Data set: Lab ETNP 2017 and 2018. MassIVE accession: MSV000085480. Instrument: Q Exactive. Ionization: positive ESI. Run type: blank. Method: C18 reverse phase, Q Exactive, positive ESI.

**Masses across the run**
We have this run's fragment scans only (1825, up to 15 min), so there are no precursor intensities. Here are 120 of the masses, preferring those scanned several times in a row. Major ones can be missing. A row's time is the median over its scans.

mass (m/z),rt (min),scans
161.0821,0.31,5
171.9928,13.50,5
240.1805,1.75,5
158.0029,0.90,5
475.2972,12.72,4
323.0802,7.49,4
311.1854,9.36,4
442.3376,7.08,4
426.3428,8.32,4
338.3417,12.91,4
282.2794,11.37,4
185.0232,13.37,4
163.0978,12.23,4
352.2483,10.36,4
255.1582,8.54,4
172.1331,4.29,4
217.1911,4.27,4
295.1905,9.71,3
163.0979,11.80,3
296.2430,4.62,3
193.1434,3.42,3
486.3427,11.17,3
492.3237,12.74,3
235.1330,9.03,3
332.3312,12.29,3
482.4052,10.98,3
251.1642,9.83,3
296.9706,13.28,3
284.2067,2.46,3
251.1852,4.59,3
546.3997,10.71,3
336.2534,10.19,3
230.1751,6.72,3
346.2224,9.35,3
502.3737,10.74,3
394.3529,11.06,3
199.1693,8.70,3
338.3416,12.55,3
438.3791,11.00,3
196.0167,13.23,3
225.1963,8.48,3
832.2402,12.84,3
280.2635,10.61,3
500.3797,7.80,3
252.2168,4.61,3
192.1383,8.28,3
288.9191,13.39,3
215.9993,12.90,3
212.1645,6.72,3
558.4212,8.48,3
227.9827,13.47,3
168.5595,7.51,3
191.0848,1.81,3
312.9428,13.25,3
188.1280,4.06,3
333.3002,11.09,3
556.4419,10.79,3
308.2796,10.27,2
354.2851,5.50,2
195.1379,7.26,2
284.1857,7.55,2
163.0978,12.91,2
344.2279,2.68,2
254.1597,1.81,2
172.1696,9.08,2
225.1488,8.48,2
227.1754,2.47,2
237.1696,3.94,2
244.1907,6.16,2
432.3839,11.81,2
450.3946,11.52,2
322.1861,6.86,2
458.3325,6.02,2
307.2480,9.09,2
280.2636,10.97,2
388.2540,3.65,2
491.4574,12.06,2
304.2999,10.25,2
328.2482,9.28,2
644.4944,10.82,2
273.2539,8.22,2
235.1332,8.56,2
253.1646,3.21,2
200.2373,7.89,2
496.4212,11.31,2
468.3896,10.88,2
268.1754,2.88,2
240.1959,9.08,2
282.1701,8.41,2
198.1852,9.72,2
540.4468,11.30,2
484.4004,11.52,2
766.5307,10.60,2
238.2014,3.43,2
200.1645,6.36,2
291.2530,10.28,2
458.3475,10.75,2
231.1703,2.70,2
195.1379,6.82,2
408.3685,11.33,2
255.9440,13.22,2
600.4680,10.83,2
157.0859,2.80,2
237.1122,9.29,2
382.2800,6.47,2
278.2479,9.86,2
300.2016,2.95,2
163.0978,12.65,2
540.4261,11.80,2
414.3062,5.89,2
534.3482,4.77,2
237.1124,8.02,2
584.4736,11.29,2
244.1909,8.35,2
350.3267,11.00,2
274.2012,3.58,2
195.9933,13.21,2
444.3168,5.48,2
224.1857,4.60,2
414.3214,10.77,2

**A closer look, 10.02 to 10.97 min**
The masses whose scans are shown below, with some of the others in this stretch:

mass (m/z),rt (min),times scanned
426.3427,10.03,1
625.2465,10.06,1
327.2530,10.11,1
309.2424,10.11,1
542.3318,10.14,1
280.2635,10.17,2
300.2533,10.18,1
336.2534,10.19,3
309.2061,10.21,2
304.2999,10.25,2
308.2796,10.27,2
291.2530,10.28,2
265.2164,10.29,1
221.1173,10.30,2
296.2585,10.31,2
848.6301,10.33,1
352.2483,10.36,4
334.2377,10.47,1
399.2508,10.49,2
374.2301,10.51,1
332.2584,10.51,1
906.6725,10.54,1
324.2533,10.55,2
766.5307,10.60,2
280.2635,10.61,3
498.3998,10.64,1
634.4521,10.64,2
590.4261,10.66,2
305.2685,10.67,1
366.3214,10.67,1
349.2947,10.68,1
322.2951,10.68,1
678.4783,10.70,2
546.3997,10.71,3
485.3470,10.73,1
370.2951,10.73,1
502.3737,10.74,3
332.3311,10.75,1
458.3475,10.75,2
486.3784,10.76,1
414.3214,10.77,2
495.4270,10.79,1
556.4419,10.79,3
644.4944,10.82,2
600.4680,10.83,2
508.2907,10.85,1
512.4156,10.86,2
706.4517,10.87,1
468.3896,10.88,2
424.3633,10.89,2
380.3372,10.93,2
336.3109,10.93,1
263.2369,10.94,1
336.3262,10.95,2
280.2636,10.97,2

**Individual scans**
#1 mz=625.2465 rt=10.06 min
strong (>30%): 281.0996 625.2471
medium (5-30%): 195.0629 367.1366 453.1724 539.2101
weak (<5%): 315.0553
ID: Tentatively CC1CC(=O)OC(C)CC(=O)OC(C)CC(=O)OC(C)CC(=O)OC(C)CC(=O)OC(C)CC(=O)OC(C)CC(=O)O1 (C28H42O14, [M+Na]+). (p = 0.59). Class: Carboxylic acids and derivatives.
Peak assignments: m/z 195.0629 C8H12NaO4+ | m/z 281.0996 C12H18NaO6+ | m/z 367.1366 C16H24NaO8+ | m/z 453.1724 C20H30NaO10+ | m/z 539.2101 C24H36NaO12+ loss of C4H6O2 | m/z 625.2471 C28H42NaO14+ precursor
Possible structures for C28H42O14 [M+Na]+ (probability): 59% CC1CC(=O)OC(C)CC(=O)OC(C)CC(=O)OC(C)CC(=O)OC(C)CC(=O)OC(C)CC(=O)OC(C)CC(=O)O1 | 6% CCC1OC(=O)C(CC)OC(=O)C(CC)OC(=O)C(CC)OC(=O)C(CC)OC(=O)C(CC)OC(=O)C(CC)OC1=O | 35% other

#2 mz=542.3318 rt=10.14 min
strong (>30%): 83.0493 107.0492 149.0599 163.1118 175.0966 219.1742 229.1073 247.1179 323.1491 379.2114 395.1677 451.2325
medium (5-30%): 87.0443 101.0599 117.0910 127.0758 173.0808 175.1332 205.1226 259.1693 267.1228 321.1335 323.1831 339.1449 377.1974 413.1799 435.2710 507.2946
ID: Low-mass fragments fit 173.0808 C8H13O4+, 163.1118 C11H15O+, 127.0758 C7H11O2+, 117.0910 C6H13O2+, 107.0492 C7H7O+, 101.0599 C5H9O2+, 87.0443 C4H7O2+, 83.0493 C5H7O+.

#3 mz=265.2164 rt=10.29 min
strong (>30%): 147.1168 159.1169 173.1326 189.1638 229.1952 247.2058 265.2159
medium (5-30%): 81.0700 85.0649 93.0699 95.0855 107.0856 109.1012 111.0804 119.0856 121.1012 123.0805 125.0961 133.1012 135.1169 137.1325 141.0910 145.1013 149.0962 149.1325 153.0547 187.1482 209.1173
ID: Composition C17H29O2+; not identified further. (p = 0.99).
Peak assignments: m/z 81.0700 C6H9+ | m/z 85.0649 C5H9O+ | m/z 93.0699 C7H9+ | m/z 95.0855 C7H11+ | m/z 107.0856 C8H11+ | m/z 109.1012 C8H13+ | m/z 111.0804 C7H11O+ | m/z 119.0856 C9H11+ | m/z 121.1012 C9H13+ | m/z 123.0805 C8H11O+ | m/z 125.0961 C8H13O+ | m/z 133.1012 C10H13+ | m/z 135.1169 C10H15+ | m/z 137.1325 C10H17+ | m/z 141.0910 C8H13O2+ | m/z 145.1013 C11H13+ | m/z 147.1168 C11H15+ | m/z 149.0962 C10H13O+ | m/z 149.1325 C11H17+ | m/z 187.1482 C14H19+ | m/z 189.1638 C14H21+ loss of C3H8O2 | m/z 229.1952 C17H25+ loss of 2 H2O | m/z 247.2058 C17H27O+ loss of H2O | m/z 265.2159 C17H29O2+ precursor

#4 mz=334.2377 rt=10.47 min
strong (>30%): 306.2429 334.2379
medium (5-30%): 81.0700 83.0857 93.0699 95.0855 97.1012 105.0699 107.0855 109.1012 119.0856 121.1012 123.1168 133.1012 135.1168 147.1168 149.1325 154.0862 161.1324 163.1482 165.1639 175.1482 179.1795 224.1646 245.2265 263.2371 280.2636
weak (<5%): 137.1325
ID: Best ion formula, uncertain: C20H32NO3+. (p = 0.82).
Peak assignments: m/z 81.0700 C6H9+ | m/z 83.0857 C6H11+ | m/z 93.0699 C7H9+ | m/z 95.0855 C7H11+ | m/z 97.1012 C7H13+ | m/z 105.0699 C8H9+ | m/z 107.0855 C8H11+ | m/z 109.1012 C8H13+ | m/z 119.0856 C9H11+ | m/z 121.1012 C9H13+ | m/z 123.1168 C9H15+ | m/z 133.1012 C10H13+ | m/z 135.1168 C10H15+ | m/z 137.1325 C10H17+ | m/z 147.1168 C11H15+ | m/z 149.1325 C11H17+ | m/z 154.0862 C8H12NO2+ | m/z 161.1324 C12H17+ | m/z 163.1482 C12H19+ | m/z 165.1639 C12H21+ | m/z 175.1482 C13H19+ | m/z 179.1795 C13H23+ | m/z 224.1646 C13H22NO2+ | m/z 245.2265 C18H29+ loss of C2H3NO3 | m/z 263.2371 C18H31O+ loss of C2HNO2 | m/z 306.2429 C19H32NO2+ loss of CO | m/z 334.2379 C20H32NO3+ precursor

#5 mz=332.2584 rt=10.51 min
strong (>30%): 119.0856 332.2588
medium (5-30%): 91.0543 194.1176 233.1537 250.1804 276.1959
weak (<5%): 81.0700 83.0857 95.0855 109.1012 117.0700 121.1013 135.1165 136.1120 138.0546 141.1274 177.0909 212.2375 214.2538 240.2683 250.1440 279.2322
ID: Tentatively 3,5-ditert-butyl-N-cyclohexyl-4-hydroxybenzamide, CC(C)(C)c1cc(C(=O)NC2CCCCC2)cc(C(C)(C)C)c1O (C21H33NO2, [M+H]+). (p = 0.63).
Peak assignments: m/z 83.0857 C6H11+ | m/z 91.0543 C7H7+ | m/z 119.0856 C9H11+ | m/z 136.1120 C9H14N+ | m/z 177.0909 C11H13O2+ | m/z 194.1176 C11H16NO2+ | m/z 212.2375 C14H30N+ | m/z 233.1537 C15H21O2+ loss of C6H13N | m/z 250.1804 C15H24NO2+ loss of C6H10 | m/z 276.1959 C17H26NO2+ loss of C4H8 | m/z 332.2588 C21H34NO2+ precursor
Possible structures for C21H33NO2 [M+H]+ (probability): 63% 3,5-ditert-butyl-N-cyclohexyl-4-hydroxybenzamide, CC(C)(C)c1cc(C(=O)NC2CCCCC2)cc(C(C)(C)C)c1O | 37% other

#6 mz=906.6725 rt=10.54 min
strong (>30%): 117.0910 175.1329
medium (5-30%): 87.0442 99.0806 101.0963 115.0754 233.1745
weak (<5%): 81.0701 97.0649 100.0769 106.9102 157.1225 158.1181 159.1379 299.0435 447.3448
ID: [M+NH4]+ of C45H92O16, probably CC(O)COC(C)COC(C)COC(C)COC(C)COC(C)COC(C)COC(C)COC(C)COC(C)COC(C)COC(C)COC(C)COC(C)COC(C)CO. (p = 0.77).
Peak assignments: m/z 87.0442 C4H7O2+ | m/z 99.0806 C6H11O+ | m/z 101.0963 C6H13O+ | m/z 115.0754 C6H11O2+ | m/z 117.0910 C6H13O2+ | m/z 157.1225 C9H17O2+ | m/z 175.1329 C9H19O3+ | m/z 233.1745 C12H25O4+
Possible structures for C45H92O16 [M+NH4]+ (probability): 77% CC(O)COC(C)COC(C)COC(C)COC(C)COC(C)COC(C)COC(C)COC(C)COC(C)COC(C)COC(C)COC(C)COC(C)COC(C)CO | 23% other

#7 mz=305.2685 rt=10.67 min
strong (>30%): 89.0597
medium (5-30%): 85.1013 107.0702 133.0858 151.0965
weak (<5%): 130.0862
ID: Composition C17H37O4+; not identified further. (p = 1.00). Class: Organooxygen compounds.
Peak assignments: m/z 85.1013 C6H13+ | m/z 107.0702 C4H11O3+ | m/z 151.0965 C6H15O4+

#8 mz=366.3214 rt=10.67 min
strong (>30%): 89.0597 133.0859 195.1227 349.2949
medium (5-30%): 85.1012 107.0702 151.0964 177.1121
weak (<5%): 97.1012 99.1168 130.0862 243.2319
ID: C19H44NO5+; most likely C19H40O5 as [M+NH4]+. No structure assigned. (p = 0.99). Class: Organooxygen compounds.
Peak assignments: m/z 85.1012 C6H13+ | m/z 107.0702 C4H11O3+ | m/z 151.0964 C6H15O4+ | m/z 195.1227 C8H19O5+ | m/z 349.2949 C19H41O5+ loss of NH3
Possible structures for C19H40O5 [M+NH4]+ (probability): 49% 2-[2-[2-(2-undecoxyethoxy)ethoxy]ethoxy]ethanol, CCCCCCCCCCCOCCOCCOCCOCCO | 51% other

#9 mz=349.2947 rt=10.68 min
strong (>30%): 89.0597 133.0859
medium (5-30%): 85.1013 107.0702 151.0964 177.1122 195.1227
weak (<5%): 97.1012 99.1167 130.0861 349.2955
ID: Appears at about the same time as scan 8, and the two masses fit one molecule, C19H40O5, as [M+NH4]+ there and [M+H]+ here. That would make the ion C19H41O5+.
Peak assignments: m/z 85.1013 C6H13+ | m/z 107.0702 C4H11O3+ | m/z 151.0964 C6H15O4+ | m/z 195.1227 C8H19O5+ | m/z 349.2955 C19H41O5+ precursor

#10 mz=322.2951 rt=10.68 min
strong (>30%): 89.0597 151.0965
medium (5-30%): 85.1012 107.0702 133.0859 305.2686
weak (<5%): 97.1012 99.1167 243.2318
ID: [M+NH4]+ of C17H36O4; a weak lead is 2-[2-(2-undecoxyethoxy)ethoxy]ethanol, CCCCCCCCCCCOCCOCCOCCO or something close to it. (p = 0.69). Class: Organooxygen compounds.
Peak assignments: m/z 85.1012 C6H13+ | m/z 107.0702 C4H11O3+ | m/z 151.0965 C6H15O4+ | m/z 305.2686 C17H37O4+ loss of NH3

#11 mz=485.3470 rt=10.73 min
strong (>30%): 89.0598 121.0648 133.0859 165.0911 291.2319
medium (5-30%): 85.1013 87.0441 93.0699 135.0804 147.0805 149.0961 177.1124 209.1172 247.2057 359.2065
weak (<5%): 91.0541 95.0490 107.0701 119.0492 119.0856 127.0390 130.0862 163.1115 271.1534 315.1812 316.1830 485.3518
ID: [M+H]+ of C27H48O7; a weak lead is CCCCCCCCCc1ccc(OCCOCCOCCOCCOCCOCCO)cc1 or something close to it. (p = 0.51). Class: Benzene and substituted derivatives.
Peak assignments: m/z 85.1013 C6H13+ | m/z 87.0441 C4H7O2+ | m/z 91.0541 C7H7+ | m/z 93.0699 C7H9+ | m/z 121.0648 C8H9O+ | m/z 135.0804 C9H11O+ | m/z 147.0805 C10H11O+ | m/z 149.0961 C10H13O+ | m/z 163.1115 C11H15O+ | m/z 165.0911 C10H13O2+ | m/z 209.1172 C12H17O3+ | m/z 247.2057 C17H27O+ | m/z 291.2319 C19H31O2+ | m/z 359.2065 C18H31O7+ | m/z 485.3518 C27H49O7+ precursor
Possible structures for C27H48O7 [M+H]+ (probability): 12% CCCCCCCCCc1ccc(OCCOCCOCCOCCOCCOCCO)cc1 | 12% CCCCCCC(C)(C)c1ccc(OCCOCCOCCOCCOCCOCCO)cc1 | 76% other

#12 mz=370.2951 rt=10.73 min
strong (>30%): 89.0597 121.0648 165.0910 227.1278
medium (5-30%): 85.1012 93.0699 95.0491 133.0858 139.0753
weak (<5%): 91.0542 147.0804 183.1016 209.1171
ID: C21H40NO4+; most likely C21H36O4 as [M+NH4]+. No structure assigned. (p = 0.99). Class: Phenol ethers.
Peak assignments: m/z 85.1012 C6H13+ | m/z 93.0699 C7H9+ | m/z 95.0491 C6H7O+ | m/z 121.0648 C8H9O+ | m/z 139.0753 C8H11O2+ | m/z 147.0804 C10H11O+ | m/z 165.0910 C10H13O2+ | m/z 227.1278 C12H19O4+
Possible structures for C21H36O4 [M+NH4]+ (probability): 29% CCCCCCC(C)(C)c1ccc(OCCOCCOCCO)cc1 | 71% other

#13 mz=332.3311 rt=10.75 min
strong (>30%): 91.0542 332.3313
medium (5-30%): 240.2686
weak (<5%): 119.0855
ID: Benzyl-dimethyl-tetradecylammonium, CCCCCCCCCCCCCC[N+](C)(C)Cc1ccccc1 or a close isomer (C23H42N, [M]+). (p = 0.99). Class: Benzene and substituted derivatives.
Peak assignments: m/z 91.0542 C7H7+ | m/z 240.2686 C16H34N+ loss of C7H8 | m/z 332.3313 C23H42N+ precursor

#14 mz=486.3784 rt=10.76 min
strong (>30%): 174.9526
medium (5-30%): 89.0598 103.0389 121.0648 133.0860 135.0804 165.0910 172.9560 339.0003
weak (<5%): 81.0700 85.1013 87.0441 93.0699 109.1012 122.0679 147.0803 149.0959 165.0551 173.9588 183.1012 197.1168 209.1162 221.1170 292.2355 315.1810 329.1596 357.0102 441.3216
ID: Composition C27H52NO6+; not identified further. This scan alone may not settle the call. Some main peaks are unassigned, so the spectrum may be mixed.

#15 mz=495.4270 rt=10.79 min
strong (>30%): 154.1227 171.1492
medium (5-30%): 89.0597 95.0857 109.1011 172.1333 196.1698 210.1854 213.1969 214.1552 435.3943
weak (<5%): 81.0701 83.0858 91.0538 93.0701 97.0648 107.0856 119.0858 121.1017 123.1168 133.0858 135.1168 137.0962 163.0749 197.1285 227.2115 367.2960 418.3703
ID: Best ion formula, uncertain: C28H55N4O3+. (p = 0.68).
Peak assignments: m/z 81.0701 C6H9+ | m/z 95.0857 C7H11+ | m/z 109.1011 C8H13+ | m/z 137.0962 C9H13O+ | m/z 154.1227 C9H16NO+ | m/z 163.0749 C10H11O2+ | m/z 171.1492 C9H19N2O+ | m/z 172.1333 C9H18NO2+ | m/z 196.1698 C12H22NO+ | m/z 197.1285 C10H17N2O2+ | m/z 210.1854 C13H24NO+ | m/z 213.1969 C12H25N2O+ | m/z 214.1552 C10H20N3O2+ | m/z 435.3943 C27H51N2O2+ loss of CH4N2O

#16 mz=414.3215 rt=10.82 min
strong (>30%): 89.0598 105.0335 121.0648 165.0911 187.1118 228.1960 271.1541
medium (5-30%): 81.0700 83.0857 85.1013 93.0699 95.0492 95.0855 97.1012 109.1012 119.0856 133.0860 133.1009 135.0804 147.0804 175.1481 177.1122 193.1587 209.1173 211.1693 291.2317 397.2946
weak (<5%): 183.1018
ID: Composition C23H44NO5+; not identified further. (p = 1.00).
Peak assignments: m/z 81.0700 C6H9+ | m/z 83.0857 C6H11+ | m/z 85.1013 C6H13+ | m/z 93.0699 C7H9+ | m/z 95.0492 C6H7O+ | m/z 95.0855 C7H11+ | m/z 97.1012 C7H13+ | m/z 105.0335 C7H5O+ | m/z 109.1012 C8H13+ | m/z 119.0856 C9H11+ | m/z 121.0648 C8H9O+ | m/z 133.1009 C10H13+ | m/z 135.0804 C9H11O+ | m/z 147.0804 C10H11O+ | m/z 165.0911 C10H13O2+ | m/z 175.1481 C13H19+ | m/z 183.1018 C10H15O3+ | m/z 187.1118 C13H15O+ | m/z 193.1587 C13H21O+ | m/z 209.1173 C12H17O3+ | m/z 211.1693 C13H23O2+ | m/z 228.1960 C13H26NO2+ | m/z 271.1541 C14H23O5+ | m/z 397.2946 C23H41O5+ loss of NH3

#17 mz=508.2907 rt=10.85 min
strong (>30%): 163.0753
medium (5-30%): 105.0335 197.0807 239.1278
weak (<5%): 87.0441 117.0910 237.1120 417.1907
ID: Tentative formulas, best first: C27H42NO8+, score 0.88. If C27H42NO8+: assigned product ions: 239.1278 C13H19O4+, 197.0807 C10H13O4+, 163.0753 C10H11O2+, 105.0335 C7H5O+, 87.0441 C4H7O2+.

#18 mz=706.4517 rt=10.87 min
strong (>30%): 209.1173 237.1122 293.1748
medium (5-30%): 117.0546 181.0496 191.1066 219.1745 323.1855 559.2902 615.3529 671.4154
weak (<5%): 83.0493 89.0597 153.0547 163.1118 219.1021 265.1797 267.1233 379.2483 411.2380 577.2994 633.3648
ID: Best ion formula, uncertain: C39H64NO10+. (p = 0.61).
Peak assignments: m/z 117.0546 C5H9O3+ | m/z 181.0496 C9H9O4+ | m/z 191.1066 C12H15O2+ | m/z 209.1173 C12H17O3+ | m/z 219.1021 C13H15O3+ | m/z 219.1745 C15H23O+ | m/z 237.1122 C13H17O4+ | m/z 293.1748 C17H25O4+ | m/z 323.1855 C18H27O5+ | m/z 411.2380 C22H35O7+ | m/z 671.4154 C39H59O9+ loss of H2O + NH3

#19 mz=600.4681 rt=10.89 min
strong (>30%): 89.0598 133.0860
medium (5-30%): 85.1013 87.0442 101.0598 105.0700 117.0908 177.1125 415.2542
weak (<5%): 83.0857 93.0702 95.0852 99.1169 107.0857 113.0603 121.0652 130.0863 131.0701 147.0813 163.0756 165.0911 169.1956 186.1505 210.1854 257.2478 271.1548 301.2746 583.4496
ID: [M+NH4]+ of C30H62O10; probably Polidocanol, CCCCCCCCCCCCOCCOCCOCCOCCOCCOCCOCCOCCOCCO or a near isomer. This scan alone may not settle the call. (p = 0.87).
Peak assignments: m/z 85.1013 C6H13+ | m/z 87.0442 C4H7O2+ | m/z 89.0598 C4H9O2+ | m/z 99.1169 C7H15+ | m/z 101.0598 C5H9O2+ | m/z 105.0700 C8H9+ | m/z 117.0908 C6H13O2+ | m/z 131.0701 C6H11O3+ | m/z 133.0860 C6H13O3+ | m/z 177.1125 C8H17O4+ | m/z 257.2478 C16H33O2+ | m/z 271.1548 C14H23O5+ | m/z 415.2542 C18H39O10+
Possible structures for C30H62O10 [M+NH4]+ (probability): 25% Polidocanol, CCCCCCCCCCCCOCCOCCOCCOCCOCCOCCOCCOCCOCCO | 75% other

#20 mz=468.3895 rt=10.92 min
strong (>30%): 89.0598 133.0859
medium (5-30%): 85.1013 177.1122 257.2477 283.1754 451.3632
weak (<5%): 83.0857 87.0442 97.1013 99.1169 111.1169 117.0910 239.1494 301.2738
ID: C24H54NO7+; most likely C24H50O7 as [M+NH4]+. No structure assigned. (p = 0.82). Class: Organooxygen compounds.
Peak assignments: m/z 85.1013 C6H13+ | m/z 257.2477 C16H33O2+ | m/z 283.1754 C12H27O7+ | m/z 451.3632 C24H51O7+ loss of NH3
Possible structures for C24H50O7 [M+NH4]+ (probability): 38% Hexaethylene glycol monododecyl ether, CCCCCCCCCCCCOCCOCCOCCOCCOCCOCCO | 5% CCCCCCCCCCC(C)OCCOCCOCCOCCOCCOCCO (in silico) | 57% other

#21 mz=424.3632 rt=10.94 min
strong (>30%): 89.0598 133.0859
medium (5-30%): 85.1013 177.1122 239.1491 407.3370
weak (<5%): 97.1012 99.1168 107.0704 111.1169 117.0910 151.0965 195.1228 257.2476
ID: [M+NH4]+ of C22H46O6; probably Laureth-5, CCCCCCCCCCCCOCCOCCOCCOCCOCCO or a near isomer. (p = 0.82). Class: Organooxygen compounds.
Peak assignments: m/z 85.1013 C6H13+ | m/z 239.1491 C10H23O6+ | m/z 407.3370 C22H47O6+ loss of NH3

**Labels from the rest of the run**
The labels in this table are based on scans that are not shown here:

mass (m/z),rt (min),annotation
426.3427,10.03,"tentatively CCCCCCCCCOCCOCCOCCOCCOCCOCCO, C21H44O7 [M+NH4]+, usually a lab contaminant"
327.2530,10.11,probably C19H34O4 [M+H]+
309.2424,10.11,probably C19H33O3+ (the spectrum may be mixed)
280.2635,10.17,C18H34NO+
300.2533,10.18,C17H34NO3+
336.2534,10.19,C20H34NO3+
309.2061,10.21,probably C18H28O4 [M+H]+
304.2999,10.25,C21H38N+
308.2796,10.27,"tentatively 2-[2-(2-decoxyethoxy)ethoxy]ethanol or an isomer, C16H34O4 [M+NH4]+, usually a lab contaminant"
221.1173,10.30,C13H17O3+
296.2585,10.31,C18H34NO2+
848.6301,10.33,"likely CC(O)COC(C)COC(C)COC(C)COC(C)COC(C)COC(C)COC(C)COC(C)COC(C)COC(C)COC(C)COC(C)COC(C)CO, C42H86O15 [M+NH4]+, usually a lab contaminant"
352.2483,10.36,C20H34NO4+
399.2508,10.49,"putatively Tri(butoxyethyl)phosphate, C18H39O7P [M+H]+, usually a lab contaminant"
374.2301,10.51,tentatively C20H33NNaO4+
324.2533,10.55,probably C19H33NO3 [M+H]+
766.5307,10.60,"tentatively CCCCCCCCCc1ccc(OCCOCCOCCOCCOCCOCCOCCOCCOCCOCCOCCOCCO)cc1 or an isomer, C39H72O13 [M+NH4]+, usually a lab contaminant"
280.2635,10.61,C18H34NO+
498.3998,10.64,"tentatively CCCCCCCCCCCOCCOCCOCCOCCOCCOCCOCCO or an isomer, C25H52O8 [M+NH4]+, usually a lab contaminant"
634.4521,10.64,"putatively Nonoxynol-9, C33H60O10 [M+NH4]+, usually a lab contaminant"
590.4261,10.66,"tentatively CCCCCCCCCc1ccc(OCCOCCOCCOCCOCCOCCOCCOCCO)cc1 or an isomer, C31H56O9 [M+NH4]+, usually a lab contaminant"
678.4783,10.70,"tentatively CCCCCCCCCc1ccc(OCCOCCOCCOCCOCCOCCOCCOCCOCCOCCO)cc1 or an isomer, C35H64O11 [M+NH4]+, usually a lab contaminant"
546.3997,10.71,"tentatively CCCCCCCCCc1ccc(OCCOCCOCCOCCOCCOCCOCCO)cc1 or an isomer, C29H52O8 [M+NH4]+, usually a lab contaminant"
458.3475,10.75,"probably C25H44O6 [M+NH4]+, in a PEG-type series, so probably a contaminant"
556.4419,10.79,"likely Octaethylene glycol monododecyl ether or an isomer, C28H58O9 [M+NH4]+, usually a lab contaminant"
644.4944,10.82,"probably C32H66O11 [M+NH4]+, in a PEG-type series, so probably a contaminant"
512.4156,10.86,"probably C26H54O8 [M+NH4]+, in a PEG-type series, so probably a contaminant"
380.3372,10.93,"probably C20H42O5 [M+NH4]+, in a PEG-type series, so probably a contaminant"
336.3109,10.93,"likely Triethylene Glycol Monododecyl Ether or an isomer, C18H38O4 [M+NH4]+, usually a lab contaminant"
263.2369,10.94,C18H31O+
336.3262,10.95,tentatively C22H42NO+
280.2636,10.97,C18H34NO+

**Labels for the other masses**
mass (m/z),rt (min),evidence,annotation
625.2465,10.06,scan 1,"tentatively CC1CC(=O)OC(C)CC(=O)OC(C)CC(=O)OC(C)CC(=O)OC(C)CC(=O)OC(C)CC(=O)OC(C)CC(=O)O1, C28H42O14 [M+Na]+, usually a lab contaminant"
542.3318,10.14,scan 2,unlabelled
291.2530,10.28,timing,"probably [M+H]+ of the molecule that gives 308.2796 (tentatively 2-[2-(2-decoxyethoxy)ethoxy]ethanol or an isomer), usually a lab contaminant"
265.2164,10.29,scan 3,C17H29O2+
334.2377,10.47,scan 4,tentatively C20H32NO3+
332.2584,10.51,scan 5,"tentatively 3,5-ditert-butyl-N-cyclohexyl-4-hydroxybenzamide, C21H33NO2 [M+H]+"
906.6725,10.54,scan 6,"likely CC(O)COC(C)COC(C)COC(C)COC(C)COC(C)COC(C)COC(C)COC(C)COC(C)COC(C)COC(C)COC(C)COC(C)COC(C)CO, C45H92O16 [M+NH4]+, usually a lab contaminant"
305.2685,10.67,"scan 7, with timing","probably [M+H]+ of the molecule that gives 322.2951 (tentatively 2-[2-(2-undecoxyethoxy)ethoxy]ethanol or an isomer), usually a lab contaminant"
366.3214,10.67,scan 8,"probably C19H40O5 [M+NH4]+, in a PEG-type series, so probably a contaminant"
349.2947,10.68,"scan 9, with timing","probably [M+H]+ of the molecule that gives 366.3214 (C19H40O5), in a PEG-type series, so probably a contaminant"
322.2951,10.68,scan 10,"tentatively 2-[2-(2-undecoxyethoxy)ethoxy]ethanol or an isomer, C17H36O4 [M+NH4]+, usually a lab contaminant"
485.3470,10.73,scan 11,"tentatively CCCCCCCCCc1ccc(OCCOCCOCCOCCOCCOCCO)cc1 or an isomer, C27H48O7 [M+H]+, usually a lab contaminant"
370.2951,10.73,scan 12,"probably C21H36O4 [M+NH4]+, in a PEG-type series, so probably a contaminant"
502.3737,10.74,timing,"probably [M+NH4]+ of the molecule that gives 485.3470 (tentatively CCCCCCCCCc1ccc(OCCOCCOCCOCCOCCOCCO)cc1 or an isomer), usually a lab contaminant"
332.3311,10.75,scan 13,"Benzyl-dimethyl-tetradecylammonium or an isomer, C23H42N [M]+, usually a lab contaminant"
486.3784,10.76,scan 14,probably C27H52NO6+ (the spectrum may be mixed)
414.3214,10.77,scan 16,"C23H44NO5+, in a PEG-type series, so probably a contaminant"
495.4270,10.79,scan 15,tentatively C28H55N4O3+
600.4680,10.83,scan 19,"likely Polidocanol or an isomer, C30H62O10 [M+NH4]+, usually a lab contaminant"
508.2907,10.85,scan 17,unlabelled
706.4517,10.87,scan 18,tentatively C39H64NO10+
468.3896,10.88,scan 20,"probably C24H50O7 [M+NH4]+, in a PEG-type series, so probably a contaminant"
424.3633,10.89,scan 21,"likely Laureth-5 or an isomer, C22H46O6 [M+NH4]+, usually a lab contaminant"

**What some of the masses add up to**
- At 10.27 min, 2 masses probably come from one molecule, tentatively 2-[2-(2-decoxyethoxy)ethoxy]ethanol or an isomer (C16H34O4), usually a lab contaminant: 308.2796 [M+NH4]+ and 291.2530 [M+H]+.
- At 10.67 min, 2 masses probably come from one molecule, C19H40O5, in a PEG-type series, so probably a contaminant: 366.3214 [M+NH4]+ and 349.2947 [M+H]+.
- At 10.68 min, 2 masses probably come from one molecule, tentatively 2-[2-(2-undecoxyethoxy)ethoxy]ethanol or an isomer (C17H36O4), usually a lab contaminant: 322.2951 [M+NH4]+ and 305.2685 [M+H]+.
- At 10.73 min, 2 masses probably come from one molecule, tentatively CCCCCCCCCc1ccc(OCCOCCOCCOCCOCCOCCO)cc1 or an isomer (C27H48O7), usually a lab contaminant: 485.3470 [M+H]+ and 502.3737 [M+NH4]+.